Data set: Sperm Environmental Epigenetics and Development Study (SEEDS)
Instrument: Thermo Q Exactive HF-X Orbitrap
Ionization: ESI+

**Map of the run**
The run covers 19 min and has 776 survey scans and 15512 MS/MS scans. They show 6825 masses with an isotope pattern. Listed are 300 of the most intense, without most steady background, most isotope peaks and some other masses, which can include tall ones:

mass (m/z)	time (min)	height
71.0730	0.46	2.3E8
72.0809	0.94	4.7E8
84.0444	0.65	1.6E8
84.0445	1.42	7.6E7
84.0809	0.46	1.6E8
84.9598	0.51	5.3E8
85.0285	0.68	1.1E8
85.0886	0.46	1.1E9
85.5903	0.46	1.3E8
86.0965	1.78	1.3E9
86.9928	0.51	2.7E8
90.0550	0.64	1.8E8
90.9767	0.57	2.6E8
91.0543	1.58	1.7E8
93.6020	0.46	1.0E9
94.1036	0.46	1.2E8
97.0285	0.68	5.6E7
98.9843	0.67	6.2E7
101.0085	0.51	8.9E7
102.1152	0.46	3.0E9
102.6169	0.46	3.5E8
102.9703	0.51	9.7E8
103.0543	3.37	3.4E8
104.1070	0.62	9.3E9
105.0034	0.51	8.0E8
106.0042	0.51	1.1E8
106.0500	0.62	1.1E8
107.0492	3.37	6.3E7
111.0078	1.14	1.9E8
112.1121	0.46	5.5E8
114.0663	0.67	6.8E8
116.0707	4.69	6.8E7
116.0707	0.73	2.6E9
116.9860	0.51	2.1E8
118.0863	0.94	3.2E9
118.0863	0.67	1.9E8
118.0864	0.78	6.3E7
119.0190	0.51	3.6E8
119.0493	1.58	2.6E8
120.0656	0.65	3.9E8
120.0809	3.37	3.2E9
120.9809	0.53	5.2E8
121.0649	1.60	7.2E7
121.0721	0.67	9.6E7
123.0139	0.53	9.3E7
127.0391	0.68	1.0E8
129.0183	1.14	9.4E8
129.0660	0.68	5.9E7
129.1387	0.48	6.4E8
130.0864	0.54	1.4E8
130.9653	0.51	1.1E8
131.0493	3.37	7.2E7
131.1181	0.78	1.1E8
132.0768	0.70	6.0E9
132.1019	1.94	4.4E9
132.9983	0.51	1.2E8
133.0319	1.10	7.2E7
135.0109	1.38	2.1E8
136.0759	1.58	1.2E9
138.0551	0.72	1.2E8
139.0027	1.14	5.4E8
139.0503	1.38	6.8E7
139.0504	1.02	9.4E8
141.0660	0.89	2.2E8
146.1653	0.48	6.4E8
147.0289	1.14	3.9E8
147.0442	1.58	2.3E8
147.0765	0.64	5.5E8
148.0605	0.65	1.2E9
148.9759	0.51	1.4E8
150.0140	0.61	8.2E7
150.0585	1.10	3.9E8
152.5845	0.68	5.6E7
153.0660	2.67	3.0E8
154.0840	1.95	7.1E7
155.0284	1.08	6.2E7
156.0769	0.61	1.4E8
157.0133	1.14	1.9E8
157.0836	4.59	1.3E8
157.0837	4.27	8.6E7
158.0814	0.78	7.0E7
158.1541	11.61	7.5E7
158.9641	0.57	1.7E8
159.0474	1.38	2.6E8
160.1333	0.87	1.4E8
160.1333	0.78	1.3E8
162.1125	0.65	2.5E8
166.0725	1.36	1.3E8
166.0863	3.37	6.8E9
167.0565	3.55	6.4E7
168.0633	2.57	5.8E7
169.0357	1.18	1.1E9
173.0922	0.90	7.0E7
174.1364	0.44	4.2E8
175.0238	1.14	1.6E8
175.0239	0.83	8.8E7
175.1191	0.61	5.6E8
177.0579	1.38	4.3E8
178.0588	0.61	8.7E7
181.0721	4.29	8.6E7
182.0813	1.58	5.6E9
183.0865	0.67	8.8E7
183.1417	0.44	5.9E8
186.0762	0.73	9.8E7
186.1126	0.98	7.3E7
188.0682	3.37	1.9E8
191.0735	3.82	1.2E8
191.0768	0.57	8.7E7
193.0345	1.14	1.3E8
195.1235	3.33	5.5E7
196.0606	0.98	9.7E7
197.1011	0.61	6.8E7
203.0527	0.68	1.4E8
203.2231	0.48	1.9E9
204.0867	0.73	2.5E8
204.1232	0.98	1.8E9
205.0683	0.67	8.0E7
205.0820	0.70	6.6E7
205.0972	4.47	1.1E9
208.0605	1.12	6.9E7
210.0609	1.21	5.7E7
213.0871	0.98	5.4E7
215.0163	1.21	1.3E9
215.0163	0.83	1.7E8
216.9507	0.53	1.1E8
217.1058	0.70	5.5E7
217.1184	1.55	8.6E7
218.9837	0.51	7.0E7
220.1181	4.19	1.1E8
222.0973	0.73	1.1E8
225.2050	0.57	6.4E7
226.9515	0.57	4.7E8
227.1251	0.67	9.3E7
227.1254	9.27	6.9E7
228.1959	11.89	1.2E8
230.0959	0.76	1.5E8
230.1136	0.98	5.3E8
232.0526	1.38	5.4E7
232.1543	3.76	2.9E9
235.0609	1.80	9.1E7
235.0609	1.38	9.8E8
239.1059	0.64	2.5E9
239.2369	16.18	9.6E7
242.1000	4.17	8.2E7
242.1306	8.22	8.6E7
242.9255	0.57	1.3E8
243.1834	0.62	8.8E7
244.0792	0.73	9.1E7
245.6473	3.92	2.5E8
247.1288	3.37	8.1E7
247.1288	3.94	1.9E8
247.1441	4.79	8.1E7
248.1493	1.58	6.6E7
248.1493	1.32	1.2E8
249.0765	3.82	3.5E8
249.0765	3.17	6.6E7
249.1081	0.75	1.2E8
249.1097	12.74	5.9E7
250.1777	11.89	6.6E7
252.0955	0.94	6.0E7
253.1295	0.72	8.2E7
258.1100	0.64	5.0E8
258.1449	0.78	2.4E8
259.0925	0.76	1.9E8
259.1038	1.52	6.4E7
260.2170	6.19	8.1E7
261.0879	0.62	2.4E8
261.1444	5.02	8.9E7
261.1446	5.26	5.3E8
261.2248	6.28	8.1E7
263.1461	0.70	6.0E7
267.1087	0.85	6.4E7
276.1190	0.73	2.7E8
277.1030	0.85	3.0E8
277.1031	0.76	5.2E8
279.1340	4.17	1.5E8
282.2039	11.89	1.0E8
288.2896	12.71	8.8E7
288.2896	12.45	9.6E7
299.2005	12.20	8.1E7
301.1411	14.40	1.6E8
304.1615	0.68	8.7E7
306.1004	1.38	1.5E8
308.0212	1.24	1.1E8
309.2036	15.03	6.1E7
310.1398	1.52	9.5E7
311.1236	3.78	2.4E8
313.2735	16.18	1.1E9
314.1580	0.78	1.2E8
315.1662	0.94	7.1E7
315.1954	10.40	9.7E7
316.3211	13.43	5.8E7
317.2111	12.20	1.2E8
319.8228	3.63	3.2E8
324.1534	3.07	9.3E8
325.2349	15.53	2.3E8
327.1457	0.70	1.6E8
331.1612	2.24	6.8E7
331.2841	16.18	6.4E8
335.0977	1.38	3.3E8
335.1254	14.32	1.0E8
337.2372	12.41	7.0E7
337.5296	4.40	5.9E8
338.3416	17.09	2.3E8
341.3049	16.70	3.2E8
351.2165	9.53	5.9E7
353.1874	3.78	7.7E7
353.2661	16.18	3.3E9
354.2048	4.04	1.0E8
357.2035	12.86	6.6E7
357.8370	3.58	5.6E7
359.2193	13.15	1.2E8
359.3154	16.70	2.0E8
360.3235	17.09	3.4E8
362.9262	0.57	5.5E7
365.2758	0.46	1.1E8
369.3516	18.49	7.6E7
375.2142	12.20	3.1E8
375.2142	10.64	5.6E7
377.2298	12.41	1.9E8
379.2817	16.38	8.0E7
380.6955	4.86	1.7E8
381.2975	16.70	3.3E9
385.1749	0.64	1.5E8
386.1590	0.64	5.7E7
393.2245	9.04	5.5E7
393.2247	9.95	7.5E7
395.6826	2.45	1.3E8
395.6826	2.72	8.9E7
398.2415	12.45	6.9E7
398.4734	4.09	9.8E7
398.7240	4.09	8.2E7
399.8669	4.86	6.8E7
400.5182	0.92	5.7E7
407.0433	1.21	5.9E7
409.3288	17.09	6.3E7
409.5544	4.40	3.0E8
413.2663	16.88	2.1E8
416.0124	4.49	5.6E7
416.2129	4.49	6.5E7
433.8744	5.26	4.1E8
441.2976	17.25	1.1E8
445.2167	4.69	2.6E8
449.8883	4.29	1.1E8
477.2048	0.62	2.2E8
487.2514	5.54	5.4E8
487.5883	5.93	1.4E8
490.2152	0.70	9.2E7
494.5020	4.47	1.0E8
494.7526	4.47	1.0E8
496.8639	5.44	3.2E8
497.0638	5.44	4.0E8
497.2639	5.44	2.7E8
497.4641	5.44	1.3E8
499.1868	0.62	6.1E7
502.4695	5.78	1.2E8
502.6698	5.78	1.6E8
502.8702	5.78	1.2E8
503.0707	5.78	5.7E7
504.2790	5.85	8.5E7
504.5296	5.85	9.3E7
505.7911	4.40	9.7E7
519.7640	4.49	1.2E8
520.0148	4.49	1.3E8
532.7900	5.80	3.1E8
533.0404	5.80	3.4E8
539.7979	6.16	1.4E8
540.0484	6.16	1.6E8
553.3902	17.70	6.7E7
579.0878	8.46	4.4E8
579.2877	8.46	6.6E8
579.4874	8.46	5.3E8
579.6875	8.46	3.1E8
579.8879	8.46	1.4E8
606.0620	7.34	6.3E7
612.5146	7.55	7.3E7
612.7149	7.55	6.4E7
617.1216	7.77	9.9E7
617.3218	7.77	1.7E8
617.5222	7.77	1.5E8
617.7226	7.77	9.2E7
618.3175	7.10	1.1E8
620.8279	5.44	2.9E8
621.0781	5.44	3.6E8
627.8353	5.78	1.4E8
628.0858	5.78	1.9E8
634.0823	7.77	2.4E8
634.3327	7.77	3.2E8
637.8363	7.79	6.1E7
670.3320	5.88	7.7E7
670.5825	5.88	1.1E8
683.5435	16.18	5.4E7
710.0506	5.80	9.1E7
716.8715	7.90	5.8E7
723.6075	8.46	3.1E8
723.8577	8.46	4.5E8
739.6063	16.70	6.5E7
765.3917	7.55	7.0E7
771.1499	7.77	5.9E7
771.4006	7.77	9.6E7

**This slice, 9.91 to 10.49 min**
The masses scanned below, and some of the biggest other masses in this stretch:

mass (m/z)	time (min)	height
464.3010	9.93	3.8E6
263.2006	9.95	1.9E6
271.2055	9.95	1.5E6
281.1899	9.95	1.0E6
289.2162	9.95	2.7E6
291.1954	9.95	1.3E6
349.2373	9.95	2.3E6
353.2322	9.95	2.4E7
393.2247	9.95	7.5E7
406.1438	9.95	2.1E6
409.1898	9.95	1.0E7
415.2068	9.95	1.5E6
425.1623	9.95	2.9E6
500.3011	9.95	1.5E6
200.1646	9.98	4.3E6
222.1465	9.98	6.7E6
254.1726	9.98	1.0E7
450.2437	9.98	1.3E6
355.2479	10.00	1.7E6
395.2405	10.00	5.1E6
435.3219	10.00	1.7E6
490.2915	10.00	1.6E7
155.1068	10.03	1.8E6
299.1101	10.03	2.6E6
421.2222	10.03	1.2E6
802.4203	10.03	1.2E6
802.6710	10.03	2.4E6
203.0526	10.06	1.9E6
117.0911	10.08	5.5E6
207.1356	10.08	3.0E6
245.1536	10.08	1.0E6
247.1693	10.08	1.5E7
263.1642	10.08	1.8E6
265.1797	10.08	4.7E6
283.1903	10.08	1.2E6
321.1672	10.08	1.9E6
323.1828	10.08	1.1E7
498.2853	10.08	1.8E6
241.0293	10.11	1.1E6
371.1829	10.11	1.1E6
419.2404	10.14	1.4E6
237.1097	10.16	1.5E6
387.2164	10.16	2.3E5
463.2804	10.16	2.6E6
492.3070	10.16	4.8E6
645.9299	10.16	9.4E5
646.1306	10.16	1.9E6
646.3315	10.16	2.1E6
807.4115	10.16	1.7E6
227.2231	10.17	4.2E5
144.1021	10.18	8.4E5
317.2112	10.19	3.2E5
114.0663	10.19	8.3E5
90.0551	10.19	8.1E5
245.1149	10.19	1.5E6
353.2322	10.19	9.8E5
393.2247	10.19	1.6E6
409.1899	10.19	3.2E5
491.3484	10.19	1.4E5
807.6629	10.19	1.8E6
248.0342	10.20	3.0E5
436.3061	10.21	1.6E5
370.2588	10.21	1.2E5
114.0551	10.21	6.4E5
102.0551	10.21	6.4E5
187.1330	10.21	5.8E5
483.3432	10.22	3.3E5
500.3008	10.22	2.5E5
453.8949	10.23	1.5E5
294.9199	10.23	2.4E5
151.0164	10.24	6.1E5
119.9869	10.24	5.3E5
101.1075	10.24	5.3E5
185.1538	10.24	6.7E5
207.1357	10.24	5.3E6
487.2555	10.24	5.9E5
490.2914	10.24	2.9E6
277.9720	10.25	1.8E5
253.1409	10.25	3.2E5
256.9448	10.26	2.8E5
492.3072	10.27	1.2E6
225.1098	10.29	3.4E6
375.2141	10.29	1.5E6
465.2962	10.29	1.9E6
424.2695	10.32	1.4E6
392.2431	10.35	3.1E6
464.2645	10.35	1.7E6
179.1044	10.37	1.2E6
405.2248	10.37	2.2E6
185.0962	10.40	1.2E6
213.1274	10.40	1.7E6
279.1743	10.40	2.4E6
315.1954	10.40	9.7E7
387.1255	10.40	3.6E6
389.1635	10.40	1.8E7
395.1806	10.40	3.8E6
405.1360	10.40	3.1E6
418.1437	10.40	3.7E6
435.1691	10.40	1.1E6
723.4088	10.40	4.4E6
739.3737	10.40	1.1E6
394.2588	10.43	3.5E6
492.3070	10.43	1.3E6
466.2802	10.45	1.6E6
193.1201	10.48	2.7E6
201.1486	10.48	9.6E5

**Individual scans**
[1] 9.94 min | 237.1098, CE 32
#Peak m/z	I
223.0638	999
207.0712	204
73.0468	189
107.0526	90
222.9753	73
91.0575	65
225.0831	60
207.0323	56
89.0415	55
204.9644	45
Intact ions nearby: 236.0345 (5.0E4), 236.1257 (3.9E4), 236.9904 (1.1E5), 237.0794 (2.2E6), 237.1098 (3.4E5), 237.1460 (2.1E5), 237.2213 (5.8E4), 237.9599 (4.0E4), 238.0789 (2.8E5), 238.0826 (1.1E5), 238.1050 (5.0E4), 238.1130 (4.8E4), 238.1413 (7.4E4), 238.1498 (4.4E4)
Likely siloxane background ion. Confidence 0.95. The spectrum may be mixed.

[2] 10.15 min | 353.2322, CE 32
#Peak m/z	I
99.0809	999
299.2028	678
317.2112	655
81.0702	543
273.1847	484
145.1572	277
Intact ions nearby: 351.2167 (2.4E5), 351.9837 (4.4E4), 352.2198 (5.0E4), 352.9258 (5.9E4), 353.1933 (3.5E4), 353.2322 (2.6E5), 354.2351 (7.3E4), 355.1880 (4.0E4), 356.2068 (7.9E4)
Ion formula C20H33O5+; adduct and structure open. Confidence 1.00.
Peak assignments: m/z 317.2112 C20H29O3+ loss of 2 H2O | m/z 273.1847 C18H25O2+ | m/z 99.0809 C6H11O+ | m/z 81.0702 C6H9+

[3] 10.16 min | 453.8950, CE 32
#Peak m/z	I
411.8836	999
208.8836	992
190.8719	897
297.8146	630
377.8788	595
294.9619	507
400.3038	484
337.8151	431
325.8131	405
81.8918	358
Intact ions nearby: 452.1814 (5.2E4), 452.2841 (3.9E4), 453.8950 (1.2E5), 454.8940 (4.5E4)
Likely inorganic or metal-containing ion. Confidence 0.80.

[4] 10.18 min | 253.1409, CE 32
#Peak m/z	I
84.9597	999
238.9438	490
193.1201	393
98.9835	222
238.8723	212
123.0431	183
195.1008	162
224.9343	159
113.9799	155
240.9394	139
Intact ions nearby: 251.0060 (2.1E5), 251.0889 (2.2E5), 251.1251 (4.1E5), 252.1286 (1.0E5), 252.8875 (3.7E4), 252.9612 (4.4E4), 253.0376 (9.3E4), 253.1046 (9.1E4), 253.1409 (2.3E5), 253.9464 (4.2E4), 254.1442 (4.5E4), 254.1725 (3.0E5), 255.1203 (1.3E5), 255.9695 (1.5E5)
Likely inorganic or metal-containing ion. Confidence 0.80. The spectrum may be mixed.

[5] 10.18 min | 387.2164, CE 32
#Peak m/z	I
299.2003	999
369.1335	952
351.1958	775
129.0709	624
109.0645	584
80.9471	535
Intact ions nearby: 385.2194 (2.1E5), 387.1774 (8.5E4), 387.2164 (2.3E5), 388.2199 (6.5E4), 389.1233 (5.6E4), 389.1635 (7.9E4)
Ion formula probably C23H31O5+. Confidence 0.72.
Ranked candidates for C23H30O5 [M+H]+: CC(=O)CCCC(O)C(O)C=CC=CC=CC=CC(O)COc1ccccc1, p=0.11 | CC12CCC(=O)C=C1CCC1C2CCC2(C)C(C(=O)C(O)CC(=O)O)=CCC12, p=0.03 | something else, p=0.86
Peak assignments: m/z 351.1958 C23H27O3+ loss of 2 H2O | m/z 299.2003 C20H27O2+ loss of C3H4O3 | m/z 129.0709 C10H9+ | m/z 109.0645 C7H9O+

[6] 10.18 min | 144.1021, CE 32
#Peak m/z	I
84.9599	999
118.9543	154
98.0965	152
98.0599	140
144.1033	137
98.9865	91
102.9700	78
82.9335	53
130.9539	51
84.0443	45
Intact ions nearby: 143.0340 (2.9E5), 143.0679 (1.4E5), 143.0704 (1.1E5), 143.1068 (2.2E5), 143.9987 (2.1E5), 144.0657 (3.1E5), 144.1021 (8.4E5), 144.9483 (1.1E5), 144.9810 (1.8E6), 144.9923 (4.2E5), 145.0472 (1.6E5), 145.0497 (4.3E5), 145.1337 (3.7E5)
Ion formula C7H14NO2+; adduct and structure open. Much of the strong signal is not assigned to this ion.

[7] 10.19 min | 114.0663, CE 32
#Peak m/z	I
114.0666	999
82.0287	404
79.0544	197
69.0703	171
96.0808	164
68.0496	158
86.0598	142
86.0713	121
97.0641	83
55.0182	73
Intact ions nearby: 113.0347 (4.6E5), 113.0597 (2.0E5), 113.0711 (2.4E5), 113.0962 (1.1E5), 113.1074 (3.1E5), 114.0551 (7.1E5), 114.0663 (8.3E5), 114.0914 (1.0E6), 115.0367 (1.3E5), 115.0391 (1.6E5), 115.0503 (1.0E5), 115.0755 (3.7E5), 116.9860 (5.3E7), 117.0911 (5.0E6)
Ion formula C4H8N3O+; adduct and structure open. The spectrum may be mixed.

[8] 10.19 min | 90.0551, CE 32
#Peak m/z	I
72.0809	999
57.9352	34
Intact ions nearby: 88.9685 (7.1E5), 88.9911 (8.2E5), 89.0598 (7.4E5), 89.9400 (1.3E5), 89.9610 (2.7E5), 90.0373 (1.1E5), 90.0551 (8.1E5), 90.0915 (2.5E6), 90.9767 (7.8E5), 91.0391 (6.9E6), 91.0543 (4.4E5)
Ion formula probably C3H8NO2+. Much of the strong signal is not assigned to this ion. The spectrum may be mixed.

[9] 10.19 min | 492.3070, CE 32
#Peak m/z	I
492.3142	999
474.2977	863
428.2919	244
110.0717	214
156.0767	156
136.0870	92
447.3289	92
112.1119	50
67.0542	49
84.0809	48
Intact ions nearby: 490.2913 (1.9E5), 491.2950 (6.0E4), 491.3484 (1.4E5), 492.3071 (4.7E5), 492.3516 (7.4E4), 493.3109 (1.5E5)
Losses from the precursor: H2O to 474.2977, CH2O2 + H2O to 428.2919. Tentative formulas, best first: C26H42N3O6+, score 0.87. If right, neutral C26H41N3O6, [M+H]+. Under C26H42N3O6+: fragments: 474.2977 C26H40N3O5+, 428.2919 C25H38N3O3+, 156.0767 C6H10N3O2+, 136.0870 C7H10N3+, 112.1119 C7H14N+, 110.0717 C5H8N3+, 84.0809 C5H10N+, 67.0542 C5H7+. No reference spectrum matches.

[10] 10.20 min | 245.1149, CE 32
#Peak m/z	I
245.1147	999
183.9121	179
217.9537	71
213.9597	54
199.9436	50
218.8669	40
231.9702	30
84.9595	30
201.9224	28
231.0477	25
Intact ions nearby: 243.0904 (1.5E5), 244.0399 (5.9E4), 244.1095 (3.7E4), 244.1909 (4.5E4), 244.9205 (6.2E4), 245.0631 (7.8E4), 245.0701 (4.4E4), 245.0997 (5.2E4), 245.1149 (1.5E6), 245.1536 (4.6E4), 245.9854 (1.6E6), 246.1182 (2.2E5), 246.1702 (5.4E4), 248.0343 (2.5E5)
Likely inorganic or metal-containing ion. Confidence 0.80.

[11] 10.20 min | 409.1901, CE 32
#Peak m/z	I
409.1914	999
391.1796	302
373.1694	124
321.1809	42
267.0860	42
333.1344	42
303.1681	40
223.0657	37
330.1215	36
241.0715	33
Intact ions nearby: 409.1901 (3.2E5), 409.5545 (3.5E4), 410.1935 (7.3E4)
Likely metal adduct ion. Confidence 0.54.

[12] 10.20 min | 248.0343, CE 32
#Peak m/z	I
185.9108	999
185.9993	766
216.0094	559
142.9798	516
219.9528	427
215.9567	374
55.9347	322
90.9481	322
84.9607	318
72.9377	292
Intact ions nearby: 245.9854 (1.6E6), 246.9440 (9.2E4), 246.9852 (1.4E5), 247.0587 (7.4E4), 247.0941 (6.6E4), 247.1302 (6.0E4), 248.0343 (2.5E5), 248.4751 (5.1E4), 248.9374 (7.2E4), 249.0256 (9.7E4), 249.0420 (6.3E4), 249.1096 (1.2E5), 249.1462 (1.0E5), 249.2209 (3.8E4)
Likely inorganic or metal-containing ion. Confidence 0.80.

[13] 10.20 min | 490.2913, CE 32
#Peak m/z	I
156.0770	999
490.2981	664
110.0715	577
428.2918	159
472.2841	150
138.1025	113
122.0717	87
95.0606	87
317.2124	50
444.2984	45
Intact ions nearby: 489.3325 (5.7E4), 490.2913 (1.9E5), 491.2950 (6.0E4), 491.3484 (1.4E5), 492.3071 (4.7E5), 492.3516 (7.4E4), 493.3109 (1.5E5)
Tentative formulas, best first: C26H40N3O6+, score 0.86. If right, neutral C26H39N3O6, [M+H]+. Under C26H40N3O6+: assigned product ions: 428.2918 C25H38N3O3+, 317.2124 C20H29O3+, 156.0770 C6H10N3O2+, 138.1025 C7H12N3+, 122.0717 C6H8N3+, 110.0715 C5H8N3+, 95.0606 C5H7N2+. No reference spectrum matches.

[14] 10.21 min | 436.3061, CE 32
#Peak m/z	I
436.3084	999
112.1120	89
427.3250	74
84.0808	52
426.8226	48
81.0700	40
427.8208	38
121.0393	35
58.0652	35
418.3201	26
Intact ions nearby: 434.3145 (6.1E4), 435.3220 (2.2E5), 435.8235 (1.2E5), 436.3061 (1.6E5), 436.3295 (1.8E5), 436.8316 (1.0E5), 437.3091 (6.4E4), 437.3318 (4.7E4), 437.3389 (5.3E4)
Ion formula probably C25H42NO5+. This scan alone may not settle the call. The spectrum may be mixed.

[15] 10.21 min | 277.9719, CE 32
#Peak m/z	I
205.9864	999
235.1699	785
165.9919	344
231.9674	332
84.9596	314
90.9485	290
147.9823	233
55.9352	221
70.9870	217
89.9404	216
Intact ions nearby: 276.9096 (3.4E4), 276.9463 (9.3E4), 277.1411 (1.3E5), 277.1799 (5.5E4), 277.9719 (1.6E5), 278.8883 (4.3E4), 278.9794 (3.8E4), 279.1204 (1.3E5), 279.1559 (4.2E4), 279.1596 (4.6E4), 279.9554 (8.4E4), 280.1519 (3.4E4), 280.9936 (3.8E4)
Likely inorganic or metal-containing ion. Confidence 0.80.

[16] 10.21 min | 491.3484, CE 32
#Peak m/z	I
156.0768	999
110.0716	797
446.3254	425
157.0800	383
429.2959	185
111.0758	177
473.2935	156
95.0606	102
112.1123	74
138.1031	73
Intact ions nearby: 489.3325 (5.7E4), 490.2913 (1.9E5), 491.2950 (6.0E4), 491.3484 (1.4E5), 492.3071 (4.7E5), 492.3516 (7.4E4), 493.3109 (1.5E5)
By mass alone: 156.0768 C6H10N3O2+, 138.1031 C7H12N3+, 112.1123 C7H14N+, 110.0716 C5H8N3+, 95.0606 C5H7N2+. Formula: undetermined. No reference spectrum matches.

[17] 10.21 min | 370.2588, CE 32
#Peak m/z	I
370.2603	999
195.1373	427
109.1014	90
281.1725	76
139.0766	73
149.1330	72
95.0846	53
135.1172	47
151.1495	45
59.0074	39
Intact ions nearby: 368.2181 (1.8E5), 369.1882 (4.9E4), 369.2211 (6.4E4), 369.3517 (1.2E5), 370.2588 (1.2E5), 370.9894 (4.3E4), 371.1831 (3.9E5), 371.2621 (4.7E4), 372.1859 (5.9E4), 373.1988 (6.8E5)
Ion C20H36NO5+, likely [M+NH4]+ of C20H32O5; structure open. Confidence 0.90.
Peak assignments: m/z 370.2603 C20H36NO5+ precursor | m/z 195.1373 C12H19O2+ | m/z 149.1330 C11H17+ | m/z 135.1172 C10H15+ | m/z 109.1014 C8H13+

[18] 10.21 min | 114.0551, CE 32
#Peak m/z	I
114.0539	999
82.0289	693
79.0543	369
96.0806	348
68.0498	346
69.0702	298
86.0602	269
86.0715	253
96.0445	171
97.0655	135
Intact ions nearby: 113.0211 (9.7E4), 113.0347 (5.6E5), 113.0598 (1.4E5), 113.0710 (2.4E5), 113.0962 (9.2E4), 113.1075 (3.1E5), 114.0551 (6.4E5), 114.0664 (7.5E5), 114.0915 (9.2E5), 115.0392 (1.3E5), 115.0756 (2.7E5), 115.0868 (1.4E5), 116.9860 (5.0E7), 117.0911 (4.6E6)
Ion C5H8NO2+, likely [M+H]+ of C5H7NO2; structure open. Confidence 0.97.
Ranked candidates for C5H7NO2 [M+H]+: N-Methylsuccinimide, CN1C(=O)CCC1=O, p=0.12 | something else, p=0.88
Peak assignments: m/z 114.0539 C5H8NO2+ precursor | m/z 96.0445 C5H6NO+ loss of H2O | m/z 86.0602 C4H8NO+ loss of CO | m/z 82.0289 C4H4NO+ loss of CH4O | m/z 68.0498 C4H6N+ loss of CH2O2

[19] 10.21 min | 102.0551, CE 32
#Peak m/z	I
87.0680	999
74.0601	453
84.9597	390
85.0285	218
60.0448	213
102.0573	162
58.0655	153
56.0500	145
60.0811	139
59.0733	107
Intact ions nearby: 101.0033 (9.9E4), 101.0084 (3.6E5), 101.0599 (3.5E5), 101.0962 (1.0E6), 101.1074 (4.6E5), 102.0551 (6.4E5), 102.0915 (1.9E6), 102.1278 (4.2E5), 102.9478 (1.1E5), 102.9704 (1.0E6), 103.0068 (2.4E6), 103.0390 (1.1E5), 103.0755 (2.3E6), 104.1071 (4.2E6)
Ion C4H8NO2+, likely [M+H]+ of C4H7NO2; structure open. The spectrum may be mixed.

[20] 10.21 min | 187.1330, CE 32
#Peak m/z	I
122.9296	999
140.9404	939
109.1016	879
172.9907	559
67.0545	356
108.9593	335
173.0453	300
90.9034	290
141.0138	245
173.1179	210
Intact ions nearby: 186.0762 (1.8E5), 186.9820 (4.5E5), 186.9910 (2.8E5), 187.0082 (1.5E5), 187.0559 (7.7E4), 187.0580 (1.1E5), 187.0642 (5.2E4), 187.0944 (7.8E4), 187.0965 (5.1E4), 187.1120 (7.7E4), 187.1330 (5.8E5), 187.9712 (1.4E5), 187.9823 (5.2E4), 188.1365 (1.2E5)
Ion C10H19O3+, likely [M+H]+ of C10H18O3; structure open. Much of the strong signal is not assigned to this ion. The spectrum may be mixed.

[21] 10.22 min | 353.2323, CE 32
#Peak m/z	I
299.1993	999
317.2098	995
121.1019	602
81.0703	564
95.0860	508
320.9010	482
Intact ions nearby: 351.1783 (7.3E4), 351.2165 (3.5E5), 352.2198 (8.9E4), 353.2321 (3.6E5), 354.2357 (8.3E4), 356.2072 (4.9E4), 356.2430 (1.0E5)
Ion formula C20H33O5+; adduct and structure open.

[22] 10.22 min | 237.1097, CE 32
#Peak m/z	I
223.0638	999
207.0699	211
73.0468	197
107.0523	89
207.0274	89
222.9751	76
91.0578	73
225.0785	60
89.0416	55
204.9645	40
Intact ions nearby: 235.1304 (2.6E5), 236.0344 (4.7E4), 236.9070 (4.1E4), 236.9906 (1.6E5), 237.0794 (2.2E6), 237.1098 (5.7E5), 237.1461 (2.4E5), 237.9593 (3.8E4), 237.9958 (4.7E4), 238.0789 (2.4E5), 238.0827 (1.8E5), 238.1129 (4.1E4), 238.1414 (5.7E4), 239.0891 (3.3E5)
Likely siloxane background ion. Confidence 0.95. The spectrum may be mixed.

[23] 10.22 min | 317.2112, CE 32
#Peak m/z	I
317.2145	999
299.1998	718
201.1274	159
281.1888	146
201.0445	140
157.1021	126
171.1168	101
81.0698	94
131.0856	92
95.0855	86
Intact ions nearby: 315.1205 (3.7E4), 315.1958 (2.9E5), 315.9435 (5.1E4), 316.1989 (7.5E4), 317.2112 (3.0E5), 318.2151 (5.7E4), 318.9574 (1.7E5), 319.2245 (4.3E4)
Losses from the precursor: H2O to 299.1998. By mass alone: 171.1168 C13H15+, 131.0856 C10H11+, 95.0855 C7H11+, 81.0698 C6H9+. Formula: undetermined. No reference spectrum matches.

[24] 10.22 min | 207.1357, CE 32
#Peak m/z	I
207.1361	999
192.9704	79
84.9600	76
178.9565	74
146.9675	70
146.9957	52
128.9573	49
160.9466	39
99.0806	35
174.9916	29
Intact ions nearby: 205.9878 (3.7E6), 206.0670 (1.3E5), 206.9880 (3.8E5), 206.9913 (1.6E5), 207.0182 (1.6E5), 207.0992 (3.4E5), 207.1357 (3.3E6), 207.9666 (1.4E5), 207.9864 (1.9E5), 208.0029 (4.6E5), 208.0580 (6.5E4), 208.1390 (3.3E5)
Ion formula probably C11H20NaO2+. This ion alone may not settle the call.

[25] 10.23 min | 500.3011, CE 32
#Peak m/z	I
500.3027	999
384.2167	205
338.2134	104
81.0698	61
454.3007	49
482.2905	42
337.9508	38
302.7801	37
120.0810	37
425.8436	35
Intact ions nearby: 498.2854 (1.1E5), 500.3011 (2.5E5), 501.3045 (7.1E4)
Ion C29H42NO6+, likely [M+H]+ of C29H41NO6; structure open. Confidence 0.83.
Peak assignments: m/z 500.3027 C29H42NO6+ precursor | m/z 482.2905 C29H40NO5+ loss of H2O | m/z 384.2167 C23H30NO4+ | m/z 120.0810 C8H10N+ | m/z 81.0698 C6H9+

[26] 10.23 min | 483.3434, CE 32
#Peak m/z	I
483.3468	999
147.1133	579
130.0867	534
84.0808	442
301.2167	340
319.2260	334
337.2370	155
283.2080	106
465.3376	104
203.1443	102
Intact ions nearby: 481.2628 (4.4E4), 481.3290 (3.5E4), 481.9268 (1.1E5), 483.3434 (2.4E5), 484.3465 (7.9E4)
By mass alone: 147.1133 C6H15N2O2+, 130.0867 C6H12NO2+, 84.0808 C5H10N+. Formula: undetermined. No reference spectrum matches.

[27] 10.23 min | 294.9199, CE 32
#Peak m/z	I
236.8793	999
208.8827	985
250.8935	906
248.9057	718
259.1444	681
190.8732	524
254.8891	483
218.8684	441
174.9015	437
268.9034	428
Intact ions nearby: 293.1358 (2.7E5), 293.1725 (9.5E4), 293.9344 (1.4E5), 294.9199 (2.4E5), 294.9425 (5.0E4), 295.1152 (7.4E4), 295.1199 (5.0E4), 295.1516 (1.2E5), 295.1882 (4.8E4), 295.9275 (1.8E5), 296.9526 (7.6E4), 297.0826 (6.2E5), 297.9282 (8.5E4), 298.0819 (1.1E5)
Likely inorganic or metal-containing ion. Confidence 0.80. The spectrum may be mixed.

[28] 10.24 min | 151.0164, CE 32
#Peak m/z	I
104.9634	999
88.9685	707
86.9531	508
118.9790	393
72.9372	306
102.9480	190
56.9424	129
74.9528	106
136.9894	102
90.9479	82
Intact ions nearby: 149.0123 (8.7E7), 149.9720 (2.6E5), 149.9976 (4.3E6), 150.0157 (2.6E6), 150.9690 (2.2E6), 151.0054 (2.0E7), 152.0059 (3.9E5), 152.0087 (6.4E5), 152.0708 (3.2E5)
Likely inorganic or metal-containing ion. Confidence 0.80. The spectrum may be mixed.

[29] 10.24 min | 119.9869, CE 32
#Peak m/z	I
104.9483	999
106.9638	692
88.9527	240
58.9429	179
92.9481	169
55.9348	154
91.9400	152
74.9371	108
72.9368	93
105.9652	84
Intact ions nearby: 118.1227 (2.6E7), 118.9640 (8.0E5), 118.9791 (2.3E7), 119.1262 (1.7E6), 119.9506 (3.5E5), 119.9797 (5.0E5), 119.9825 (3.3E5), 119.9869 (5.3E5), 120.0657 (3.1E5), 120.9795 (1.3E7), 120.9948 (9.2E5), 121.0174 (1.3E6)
Likely inorganic or metal-containing ion. Confidence 0.80. The spectrum may be mixed.

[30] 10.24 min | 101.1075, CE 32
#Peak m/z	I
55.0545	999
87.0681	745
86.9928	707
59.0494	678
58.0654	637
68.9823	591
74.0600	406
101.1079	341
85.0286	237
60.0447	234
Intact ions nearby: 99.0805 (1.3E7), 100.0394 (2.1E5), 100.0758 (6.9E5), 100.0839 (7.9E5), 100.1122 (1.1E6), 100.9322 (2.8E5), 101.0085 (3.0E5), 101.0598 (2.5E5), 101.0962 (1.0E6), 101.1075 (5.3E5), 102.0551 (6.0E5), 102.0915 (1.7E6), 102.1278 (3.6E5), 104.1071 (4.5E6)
Ion formula C5H13N2+; adduct and structure open. This ion alone may not settle the call. Much of the strong signal is not assigned to this ion. The spectrum may be mixed.

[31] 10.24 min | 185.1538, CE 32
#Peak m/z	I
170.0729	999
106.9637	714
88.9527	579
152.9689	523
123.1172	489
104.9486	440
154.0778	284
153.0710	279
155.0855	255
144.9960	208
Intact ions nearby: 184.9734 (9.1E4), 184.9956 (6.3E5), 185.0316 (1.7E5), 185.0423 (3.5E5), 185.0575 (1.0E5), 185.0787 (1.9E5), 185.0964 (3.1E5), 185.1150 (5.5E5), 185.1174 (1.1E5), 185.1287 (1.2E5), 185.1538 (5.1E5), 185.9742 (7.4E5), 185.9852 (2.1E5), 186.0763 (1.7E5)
Ion C11H21O2+, likely [M+H]+ of C11H20O2; structure open. The spectrum may be mixed.

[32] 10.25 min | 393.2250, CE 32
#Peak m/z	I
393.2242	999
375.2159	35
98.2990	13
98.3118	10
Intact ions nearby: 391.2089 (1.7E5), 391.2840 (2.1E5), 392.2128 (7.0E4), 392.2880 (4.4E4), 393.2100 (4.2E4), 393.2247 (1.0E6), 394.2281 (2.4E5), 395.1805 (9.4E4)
Ion formula C20H34NaO6+; adduct and structure open. This scan alone may not settle the call.

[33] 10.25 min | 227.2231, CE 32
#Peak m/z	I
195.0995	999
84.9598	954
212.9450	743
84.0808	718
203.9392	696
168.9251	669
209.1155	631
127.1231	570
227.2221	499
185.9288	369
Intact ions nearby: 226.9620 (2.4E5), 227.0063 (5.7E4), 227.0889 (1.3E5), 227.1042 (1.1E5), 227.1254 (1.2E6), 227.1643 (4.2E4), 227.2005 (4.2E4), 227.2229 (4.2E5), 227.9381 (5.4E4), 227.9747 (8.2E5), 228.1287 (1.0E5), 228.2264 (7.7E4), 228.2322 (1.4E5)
Ion formula probably C12H27N4+. Much of the strong signal is not assigned to this ion. The spectrum may be mixed.

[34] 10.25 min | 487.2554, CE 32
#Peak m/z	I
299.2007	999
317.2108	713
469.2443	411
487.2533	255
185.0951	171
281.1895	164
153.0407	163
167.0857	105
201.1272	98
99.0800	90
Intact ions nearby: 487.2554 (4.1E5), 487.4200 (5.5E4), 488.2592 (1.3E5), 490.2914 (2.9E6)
Losses from the precursor: H2O to 469.2443. Tentative formulas, best first: C25H35N4O6+, score 0.53. If right, neutral C25H34N4O6, [M+H]+. Under C25H35N4O6+: assigned product ions: 469.2443 C25H33N4O5+, 317.2108 C20H29O3+, 299.2007 C20H27O2+, 281.1895 C20H25O+, 201.1272 C14H17O+, 167.0857 C13H11+, 153.0407 C5H5N4O2+, 99.0800 C6H11O+. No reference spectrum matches.

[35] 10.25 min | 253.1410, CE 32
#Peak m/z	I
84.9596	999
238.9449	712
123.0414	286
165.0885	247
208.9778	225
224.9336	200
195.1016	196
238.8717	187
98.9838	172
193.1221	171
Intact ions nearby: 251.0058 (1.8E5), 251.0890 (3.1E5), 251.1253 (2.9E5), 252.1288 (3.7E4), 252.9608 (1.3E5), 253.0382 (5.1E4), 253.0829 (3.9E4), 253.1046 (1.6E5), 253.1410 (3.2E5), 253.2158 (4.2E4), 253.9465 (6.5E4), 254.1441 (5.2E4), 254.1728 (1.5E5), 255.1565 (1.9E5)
Likely inorganic or metal-containing ion. Confidence 0.80. The spectrum may be mixed.

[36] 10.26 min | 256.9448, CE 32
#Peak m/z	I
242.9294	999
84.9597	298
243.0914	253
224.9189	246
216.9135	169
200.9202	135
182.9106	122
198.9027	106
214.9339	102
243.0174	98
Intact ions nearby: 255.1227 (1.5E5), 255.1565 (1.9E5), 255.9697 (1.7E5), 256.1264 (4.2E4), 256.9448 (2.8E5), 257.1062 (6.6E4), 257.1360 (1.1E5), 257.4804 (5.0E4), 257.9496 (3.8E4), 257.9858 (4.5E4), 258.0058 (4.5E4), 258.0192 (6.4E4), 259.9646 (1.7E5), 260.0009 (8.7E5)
Likely inorganic or metal-containing ion. Confidence 0.80.

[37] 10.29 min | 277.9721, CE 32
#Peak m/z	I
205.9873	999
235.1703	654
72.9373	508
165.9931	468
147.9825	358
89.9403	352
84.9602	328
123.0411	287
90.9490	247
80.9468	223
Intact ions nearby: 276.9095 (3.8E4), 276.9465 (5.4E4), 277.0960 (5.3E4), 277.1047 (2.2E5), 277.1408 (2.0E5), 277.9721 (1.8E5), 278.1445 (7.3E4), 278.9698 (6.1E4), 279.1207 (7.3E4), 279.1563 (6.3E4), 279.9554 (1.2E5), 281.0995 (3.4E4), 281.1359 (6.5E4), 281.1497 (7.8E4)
Likely inorganic or metal-containing ion. Confidence 0.80.

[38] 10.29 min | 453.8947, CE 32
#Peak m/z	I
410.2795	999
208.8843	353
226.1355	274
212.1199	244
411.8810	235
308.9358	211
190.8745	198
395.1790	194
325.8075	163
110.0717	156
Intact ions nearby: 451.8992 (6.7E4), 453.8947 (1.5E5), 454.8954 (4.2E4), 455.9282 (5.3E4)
Likely inorganic or metal-containing ion. This scan alone may not settle the call. Confidence 0.78.

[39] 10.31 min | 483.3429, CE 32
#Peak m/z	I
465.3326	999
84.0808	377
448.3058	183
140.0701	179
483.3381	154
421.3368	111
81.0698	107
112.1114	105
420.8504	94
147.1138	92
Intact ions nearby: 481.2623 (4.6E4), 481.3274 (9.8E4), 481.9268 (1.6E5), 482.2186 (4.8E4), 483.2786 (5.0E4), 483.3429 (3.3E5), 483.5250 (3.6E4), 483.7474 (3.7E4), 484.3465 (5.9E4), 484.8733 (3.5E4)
Ion formula C26H47N2O6+; adduct and structure open. Confidence 0.98.
Peak assignments: m/z 483.3381 C26H47N2O6+ precursor | m/z 465.3326 C26H45N2O5+ loss of H2O | m/z 448.3058 C26H42NO5+ loss of H2O + NH3 | m/z 147.1138 C6H15N2O2+ | m/z 140.0701 C7H10NO2+ | m/z 112.1114 C7H14N+ | m/z 84.0808 C5H10N+ | m/z 81.0698 C6H9+

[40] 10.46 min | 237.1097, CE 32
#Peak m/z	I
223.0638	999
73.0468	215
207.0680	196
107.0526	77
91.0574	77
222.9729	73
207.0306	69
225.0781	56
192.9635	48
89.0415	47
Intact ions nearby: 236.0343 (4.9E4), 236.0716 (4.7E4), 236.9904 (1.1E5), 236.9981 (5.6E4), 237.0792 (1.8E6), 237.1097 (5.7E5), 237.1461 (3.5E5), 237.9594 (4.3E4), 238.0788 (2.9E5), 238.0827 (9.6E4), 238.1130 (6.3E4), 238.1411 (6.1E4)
Likely siloxane background ion. Confidence 0.95. The spectrum may be mixed.

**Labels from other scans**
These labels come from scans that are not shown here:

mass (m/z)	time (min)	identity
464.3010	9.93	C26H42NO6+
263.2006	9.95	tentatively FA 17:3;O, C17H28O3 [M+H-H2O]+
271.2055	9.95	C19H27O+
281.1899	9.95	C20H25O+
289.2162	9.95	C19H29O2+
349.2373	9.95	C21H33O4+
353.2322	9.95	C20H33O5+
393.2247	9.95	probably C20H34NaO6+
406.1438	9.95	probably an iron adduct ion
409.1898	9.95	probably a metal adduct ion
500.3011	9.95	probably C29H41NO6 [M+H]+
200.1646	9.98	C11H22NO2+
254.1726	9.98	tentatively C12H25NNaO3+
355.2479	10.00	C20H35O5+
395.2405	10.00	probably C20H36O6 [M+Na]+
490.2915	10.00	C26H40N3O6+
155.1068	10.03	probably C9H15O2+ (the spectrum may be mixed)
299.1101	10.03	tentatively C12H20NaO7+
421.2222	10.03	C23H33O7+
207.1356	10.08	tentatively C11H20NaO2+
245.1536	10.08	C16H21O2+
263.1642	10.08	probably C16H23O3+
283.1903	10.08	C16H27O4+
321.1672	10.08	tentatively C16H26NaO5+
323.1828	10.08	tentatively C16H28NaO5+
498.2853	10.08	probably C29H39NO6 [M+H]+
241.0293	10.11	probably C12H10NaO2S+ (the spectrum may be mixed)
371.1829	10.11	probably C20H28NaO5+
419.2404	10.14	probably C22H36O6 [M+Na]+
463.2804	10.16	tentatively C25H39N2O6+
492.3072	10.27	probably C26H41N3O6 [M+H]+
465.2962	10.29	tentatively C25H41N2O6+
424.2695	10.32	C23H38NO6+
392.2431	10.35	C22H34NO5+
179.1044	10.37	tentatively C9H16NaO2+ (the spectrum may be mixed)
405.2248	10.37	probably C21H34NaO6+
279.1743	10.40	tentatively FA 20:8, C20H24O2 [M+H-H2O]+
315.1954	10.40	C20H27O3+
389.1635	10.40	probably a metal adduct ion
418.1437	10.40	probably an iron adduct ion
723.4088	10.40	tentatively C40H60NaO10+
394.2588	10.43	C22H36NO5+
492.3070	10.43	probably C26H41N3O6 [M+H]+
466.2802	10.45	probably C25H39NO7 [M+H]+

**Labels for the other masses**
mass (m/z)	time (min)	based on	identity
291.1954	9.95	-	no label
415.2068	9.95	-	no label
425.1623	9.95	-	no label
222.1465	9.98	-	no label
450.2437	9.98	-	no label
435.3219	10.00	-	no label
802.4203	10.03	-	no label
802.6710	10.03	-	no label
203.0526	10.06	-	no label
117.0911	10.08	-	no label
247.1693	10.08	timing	probably [M+H-2H2O]+ of the molecule that gives 283.1903 (C16H26O4)
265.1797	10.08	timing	probably [M+H-H2O]+ of the molecule that gives 283.1903 (C16H26O4)
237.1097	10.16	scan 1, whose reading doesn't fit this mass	no label
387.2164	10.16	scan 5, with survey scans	probably an isotope peak of 385.2197, and not the ion that its scan alone suggests
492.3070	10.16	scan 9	no label
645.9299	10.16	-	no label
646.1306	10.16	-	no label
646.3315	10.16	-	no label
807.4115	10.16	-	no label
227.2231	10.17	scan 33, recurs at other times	tentatively C12H27N4+ (the spectrum may be mixed) (perhaps background, or a peak's tail)
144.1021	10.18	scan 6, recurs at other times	probably C7H14NO2+ (the spectrum may be mixed) (perhaps background, or a peak's tail)
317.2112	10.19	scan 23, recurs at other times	no label (perhaps background, or a peak's tail)
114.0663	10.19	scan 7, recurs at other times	probably C4H8N3O+ (the spectrum may be mixed) (perhaps background, or a peak's tail)
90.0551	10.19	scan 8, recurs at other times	tentatively C3H8NO2+ (the spectrum may be mixed) (perhaps background, or a peak's tail)
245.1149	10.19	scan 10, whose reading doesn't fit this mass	no label
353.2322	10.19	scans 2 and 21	C20H33O5+
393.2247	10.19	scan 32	probably C20H34NaO6+
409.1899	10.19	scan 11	probably a metal adduct ion
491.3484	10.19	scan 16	no label
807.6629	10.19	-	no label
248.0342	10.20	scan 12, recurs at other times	probably an inorganic or metal-containing ion (perhaps background, or a peak's tail)
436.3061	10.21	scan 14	tentatively C25H42NO5+ (the spectrum may be mixed)
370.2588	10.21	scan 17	probably C20H32O5 [M+NH4]+
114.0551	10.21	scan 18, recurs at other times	probably C5H7NO2 [M+H]+ (perhaps background, or a peak's tail)
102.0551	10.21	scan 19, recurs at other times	probably C4H7NO2 [M+H]+ (the spectrum may be mixed) (perhaps background, or a peak's tail)
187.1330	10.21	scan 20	probably C10H18O3 [M+H]+ (the spectrum may be mixed)
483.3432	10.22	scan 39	C26H47N2O6+
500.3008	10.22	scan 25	probably C29H41NO6 [M+H]+
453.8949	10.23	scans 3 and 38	probably an inorganic or metal-containing ion
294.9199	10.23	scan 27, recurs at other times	probably an inorganic or metal-containing ion (perhaps background, or a peak's tail)
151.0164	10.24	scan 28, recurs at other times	probably an inorganic or metal-containing ion (perhaps background, or a peak's tail)
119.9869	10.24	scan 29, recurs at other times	probably an inorganic or metal-containing ion (perhaps background, or a peak's tail)
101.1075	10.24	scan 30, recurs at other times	probably C5H13N2+ (the spectrum may be mixed) (perhaps background, or a peak's tail)
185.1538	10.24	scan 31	probably C11H20O2 [M+H]+ (the spectrum may be mixed)
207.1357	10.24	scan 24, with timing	probably [M+Na]+ of the molecule that gives 185.1538 (C11H20O2)
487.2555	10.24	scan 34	no label
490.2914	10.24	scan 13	no label
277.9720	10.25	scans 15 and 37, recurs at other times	probably an inorganic or metal-containing ion (perhaps background, or a peak's tail)
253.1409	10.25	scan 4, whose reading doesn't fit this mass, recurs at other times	no label (perhaps background, or a peak's tail)
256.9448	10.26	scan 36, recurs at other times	probably an inorganic or metal-containing ion (perhaps background, or a peak's tail)
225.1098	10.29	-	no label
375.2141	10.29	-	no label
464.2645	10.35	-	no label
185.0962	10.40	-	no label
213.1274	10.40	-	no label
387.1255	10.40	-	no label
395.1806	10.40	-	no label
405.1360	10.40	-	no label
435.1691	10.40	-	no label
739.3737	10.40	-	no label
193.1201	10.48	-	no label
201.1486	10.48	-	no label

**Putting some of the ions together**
- At 10.08 min, 3 masses probably come from one molecule, C16H26O4: 283.1903 [M+H]+, 265.1797 [M+H-H2O]+ and 247.1693 [M+H-2H2O]+.
- At 10.24 min, 2 masses probably come from one molecule, C11H20O2: 185.1538 [M+H]+ and 207.1357 [M+Na]+.